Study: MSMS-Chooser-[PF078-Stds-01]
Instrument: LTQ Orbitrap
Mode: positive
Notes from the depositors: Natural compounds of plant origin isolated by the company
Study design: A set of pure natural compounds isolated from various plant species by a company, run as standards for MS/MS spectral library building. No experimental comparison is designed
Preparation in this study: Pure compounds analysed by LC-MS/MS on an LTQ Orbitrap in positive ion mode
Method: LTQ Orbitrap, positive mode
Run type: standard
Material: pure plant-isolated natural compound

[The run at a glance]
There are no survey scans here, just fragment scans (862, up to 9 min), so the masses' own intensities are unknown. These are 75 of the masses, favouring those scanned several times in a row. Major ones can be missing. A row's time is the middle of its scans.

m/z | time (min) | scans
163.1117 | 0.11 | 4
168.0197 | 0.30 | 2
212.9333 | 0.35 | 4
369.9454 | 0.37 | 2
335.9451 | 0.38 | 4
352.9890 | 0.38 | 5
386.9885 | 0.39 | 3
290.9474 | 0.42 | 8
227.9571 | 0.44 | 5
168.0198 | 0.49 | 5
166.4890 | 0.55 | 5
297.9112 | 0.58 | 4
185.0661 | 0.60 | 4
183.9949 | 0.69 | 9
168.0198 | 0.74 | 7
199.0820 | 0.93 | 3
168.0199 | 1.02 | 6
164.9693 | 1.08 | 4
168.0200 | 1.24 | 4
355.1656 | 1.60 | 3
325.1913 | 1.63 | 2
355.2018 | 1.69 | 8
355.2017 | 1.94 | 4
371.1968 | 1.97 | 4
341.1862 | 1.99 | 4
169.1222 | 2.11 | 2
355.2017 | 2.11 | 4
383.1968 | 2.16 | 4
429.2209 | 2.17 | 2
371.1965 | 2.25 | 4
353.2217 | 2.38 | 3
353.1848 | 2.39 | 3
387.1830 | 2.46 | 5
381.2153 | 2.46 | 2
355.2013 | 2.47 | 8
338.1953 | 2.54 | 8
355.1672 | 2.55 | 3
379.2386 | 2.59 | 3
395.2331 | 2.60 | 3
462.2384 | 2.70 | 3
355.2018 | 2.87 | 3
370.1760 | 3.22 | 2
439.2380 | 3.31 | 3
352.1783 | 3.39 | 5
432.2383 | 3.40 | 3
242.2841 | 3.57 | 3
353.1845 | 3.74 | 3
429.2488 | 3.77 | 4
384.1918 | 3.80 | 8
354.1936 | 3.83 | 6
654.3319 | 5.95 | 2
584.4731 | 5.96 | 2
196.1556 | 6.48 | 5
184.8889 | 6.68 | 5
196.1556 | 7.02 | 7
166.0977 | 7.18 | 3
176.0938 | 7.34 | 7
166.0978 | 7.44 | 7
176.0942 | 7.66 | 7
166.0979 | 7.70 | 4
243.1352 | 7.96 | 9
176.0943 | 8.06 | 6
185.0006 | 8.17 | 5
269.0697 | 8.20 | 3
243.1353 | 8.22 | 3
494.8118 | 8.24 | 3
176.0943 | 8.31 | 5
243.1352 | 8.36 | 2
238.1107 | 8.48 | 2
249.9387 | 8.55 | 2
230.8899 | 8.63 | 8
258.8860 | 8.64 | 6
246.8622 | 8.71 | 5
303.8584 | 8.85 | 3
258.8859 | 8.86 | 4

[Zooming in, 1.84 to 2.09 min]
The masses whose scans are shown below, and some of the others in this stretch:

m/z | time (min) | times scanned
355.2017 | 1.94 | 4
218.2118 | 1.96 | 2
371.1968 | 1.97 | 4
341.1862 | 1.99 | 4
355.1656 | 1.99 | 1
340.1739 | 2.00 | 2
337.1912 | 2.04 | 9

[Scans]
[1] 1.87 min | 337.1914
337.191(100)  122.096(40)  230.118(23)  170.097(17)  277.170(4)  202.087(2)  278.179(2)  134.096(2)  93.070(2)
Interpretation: Ion formula probably C21H25N2O2+. Estimated probability 0.51.
Peaks: 337.191: C21H25N2O2+ precursor; 277.170: C19H21N2+ loss of C2H4O2; 230.118: C14H16NO2+; 202.087: C12H12NO2+; 170.097: C12H12N+; 134.096: C9H12N+; 122.096: C8H12N+; 93.070: C7H9+

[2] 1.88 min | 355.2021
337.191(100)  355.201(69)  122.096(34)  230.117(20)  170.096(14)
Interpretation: Composition C21H27N2O3+; not identified further. Estimated probability 1.00.
Peaks: 355.201: C21H27N2O3+ precursor; 337.191: C21H25N2O2+ loss of H2O; 230.117: C14H16NO2+; 170.096: C12H12N+; 122.096: C8H12N+

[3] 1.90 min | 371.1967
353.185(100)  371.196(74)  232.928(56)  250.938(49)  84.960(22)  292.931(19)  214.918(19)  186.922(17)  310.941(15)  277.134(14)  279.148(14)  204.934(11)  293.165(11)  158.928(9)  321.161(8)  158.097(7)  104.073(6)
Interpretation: Ion formula probably C21H27N2O4+.

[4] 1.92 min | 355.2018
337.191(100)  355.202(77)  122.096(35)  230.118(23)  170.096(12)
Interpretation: Composition C21H27N2O3+; not identified further. Estimated probability 1.00.
Peaks: 355.202: C21H27N2O3+ precursor; 337.191: C21H25N2O2+ loss of H2O; 230.118: C14H16NO2+; 170.096: C12H12N+; 122.096: C8H12N+

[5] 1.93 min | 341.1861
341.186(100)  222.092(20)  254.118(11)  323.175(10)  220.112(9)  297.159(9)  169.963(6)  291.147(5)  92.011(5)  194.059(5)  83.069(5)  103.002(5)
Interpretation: Ion formula probably C20H25N2O3+. Estimated probability 0.65.
Peaks: 341.186: C20H25N2O3+ precursor; 323.175: C20H23N2O2+ loss of H2O; 297.159: C18H21N2O2+ loss of C2H4O; 291.147: C19H19N2O+; 254.118: C16H16NO2+ loss of C4H9NO; 222.092: C15H12NO+; 220.112: C16H14N+

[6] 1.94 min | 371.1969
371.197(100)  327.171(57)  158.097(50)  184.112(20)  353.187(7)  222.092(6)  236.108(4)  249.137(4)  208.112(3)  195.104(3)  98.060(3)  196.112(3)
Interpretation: C21H27N2O4+; most likely C21H26N2O4 as [M+H]+. No structure assigned. Estimated probability 0.98.
Peaks: 371.197: C21H27N2O4+ precursor; 353.187: C21H25N2O3+ loss of H2O; 327.171: C19H23N2O3+ loss of C2H4O; 249.137: C17H17N2+; 236.108: C16H14NO+; 222.092: C15H12NO+; 208.112: C15H14N+; 196.112: C14H14N+; 184.112: C13H14N+; 158.097: C11H12N+; 98.060: C5H8NO+

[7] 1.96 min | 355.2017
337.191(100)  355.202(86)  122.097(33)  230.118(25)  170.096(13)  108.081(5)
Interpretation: Composition C21H27N2O3+; not identified further. Estimated probability 1.00.
Peaks: 355.202: C21H27N2O3+ precursor; 337.191: C21H25N2O2+ loss of H2O; 230.118: C14H16NO2+; 170.096: C12H12N+; 122.097: C8H12N+; 108.081: C7H10N+

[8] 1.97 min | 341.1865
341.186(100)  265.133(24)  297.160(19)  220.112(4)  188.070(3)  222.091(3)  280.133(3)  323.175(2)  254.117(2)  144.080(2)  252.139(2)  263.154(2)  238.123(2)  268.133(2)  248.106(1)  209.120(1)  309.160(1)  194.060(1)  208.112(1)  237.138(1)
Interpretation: Composition C20H25N2O3+; not identified further. Estimated probability 0.98.
Peaks: 341.186: C20H25N2O3+ precursor; 323.175: C20H23N2O2+ loss of H2O; 309.160: C19H21N2O2+ loss of CH4O; 297.160: C18H21N2O2+ loss of C2H4O; 280.133: C18H18NO2+ loss of C2H7NO; 268.133: C17H18NO2+ loss of C3H7NO; 265.133: C17H17N2O+ loss of C3H8O2; 263.154: C18H19N2+ loss of C2H6O3; 254.117: C16H16NO2+ loss of C4H9NO; 252.139: C17H18NO+ loss of C3H7NO2; 248.106: C17H14NO+; 238.123: C16H16NO+; 237.138: C16H17N2+; 222.091: C15H12NO+; 220.112: C16H14N+; 208.112: C15H14N+; 194.060: C13H8NO+; 188.070: C11H10NO2+; 144.080: C10H10N+

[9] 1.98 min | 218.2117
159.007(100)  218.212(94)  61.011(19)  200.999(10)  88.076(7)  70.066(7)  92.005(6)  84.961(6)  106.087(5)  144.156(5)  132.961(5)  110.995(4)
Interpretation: Composition C12H28NO2+; not identified further. Much of the strong signal is not assigned to this ion.

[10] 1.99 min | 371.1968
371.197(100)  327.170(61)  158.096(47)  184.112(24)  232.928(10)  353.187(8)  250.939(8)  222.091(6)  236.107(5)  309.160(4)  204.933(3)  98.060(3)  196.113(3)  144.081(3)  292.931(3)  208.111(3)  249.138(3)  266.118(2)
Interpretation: C21H27N2O4+; most likely C21H26N2O4 as [M+H]+. No structure assigned. Estimated probability 0.97.
Peaks: 371.197: C21H27N2O4+ precursor; 353.187: C21H25N2O3+ loss of H2O; 327.170: C19H23N2O3+ loss of C2H4O; 309.160: C19H21N2O2+ loss of C2H6O2; 266.118: C17H16NO2+; 249.138: C17H17N2+; 236.107: C16H14NO+; 222.091: C15H12NO+; 208.111: C15H14N+; 196.113: C14H14N+; 184.112: C13H14N+; 158.096: C11H12N+; 144.081: C10H10N+; 98.060: C5H8NO+

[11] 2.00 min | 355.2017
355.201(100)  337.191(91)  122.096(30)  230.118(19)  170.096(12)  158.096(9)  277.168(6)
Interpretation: Composition C21H27N2O3+; not identified further. Estimated probability 1.00.
Peaks: 355.201: C21H27N2O3+ precursor; 337.191: C21H25N2O2+ loss of H2O; 277.168: C19H21N2+ loss of C2H6O3; 230.118: C14H16NO2+; 170.096: C12H12N+; 158.096: C11H12N+; 122.096: C8H12N+

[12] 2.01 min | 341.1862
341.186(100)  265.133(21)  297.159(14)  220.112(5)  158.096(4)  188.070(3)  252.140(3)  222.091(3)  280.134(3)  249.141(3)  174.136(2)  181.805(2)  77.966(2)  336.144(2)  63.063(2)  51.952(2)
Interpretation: Composition C20H25N2O3+; not identified further. Estimated probability 0.98.
Peaks: 341.186: C20H25N2O3+ precursor; 297.159: C18H21N2O2+ loss of C2H4O; 280.134: C18H18NO2+ loss of C2H7NO; 265.133: C17H17N2O+ loss of C3H8O2; 222.091: C15H12NO+; 220.112: C16H14N+; 188.070: C11H10NO2+; 158.096: C11H12N+

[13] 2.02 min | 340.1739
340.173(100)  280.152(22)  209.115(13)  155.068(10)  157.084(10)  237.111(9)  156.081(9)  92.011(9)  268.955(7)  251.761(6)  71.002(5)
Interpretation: Mass differences fit C2H4O2 to 280.152. Low-mass fragments fit 156.081 C11H10N+. Formula: undetermined. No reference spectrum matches.

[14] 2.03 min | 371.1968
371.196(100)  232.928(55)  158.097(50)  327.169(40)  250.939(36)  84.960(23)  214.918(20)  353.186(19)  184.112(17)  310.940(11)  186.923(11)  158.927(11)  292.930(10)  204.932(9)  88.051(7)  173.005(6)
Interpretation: C21H27N2O4+; most likely C21H26N2O4 as [M+H]+. No structure assigned.

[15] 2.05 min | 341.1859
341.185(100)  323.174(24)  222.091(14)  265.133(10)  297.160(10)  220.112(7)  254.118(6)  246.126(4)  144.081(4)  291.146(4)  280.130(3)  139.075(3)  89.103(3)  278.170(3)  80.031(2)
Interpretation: C20H25N2O3+; most likely C20H24N2O3 as [M+H]+. No structure assigned. Estimated probability 0.97.
Ranked candidates for C20H24N2O3 [M+H]+: COC(=O)C1C2=Nc3ccccc3C23CCN2CCC1C(C(C)O)C23 (in silico) (16%); COC(=O)C1C2CC3C4=Nc5ccccc5C41CCN3CC2C(C)O (in silico) (4%); CC(O)C12CN(C)C3C4COC(CC41)C1(C(O)=Nc4ccccc41)C32 (3%); other (77%)
Peaks: 341.185: C20H25N2O3+ precursor; 323.174: C20H23N2O2+ loss of H2O; 297.160: C18H21N2O2+ loss of C2H4O; 265.133: C17H17N2O+ loss of C3H8O2; 254.118: C16H16NO2+ loss of C4H9NO; 246.126: C18H16N+; 222.091: C15H12NO+; 220.112: C16H14N+; 144.081: C10H10N+; 139.075: C8H11O2+

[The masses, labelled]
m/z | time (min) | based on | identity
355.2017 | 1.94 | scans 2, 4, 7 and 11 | C21H27N2O3+
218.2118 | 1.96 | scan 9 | probably C12H28NO2+ (the spectrum may be mixed)
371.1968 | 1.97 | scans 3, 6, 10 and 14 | probably C21H26N2O4 [M+H]+
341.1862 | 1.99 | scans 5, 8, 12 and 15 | probably C20H24N2O3 [M+H]+
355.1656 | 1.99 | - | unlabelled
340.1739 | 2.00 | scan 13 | unlabelled
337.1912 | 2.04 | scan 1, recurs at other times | tentatively C21H25N2O2+ (perhaps background, or a peak's tail)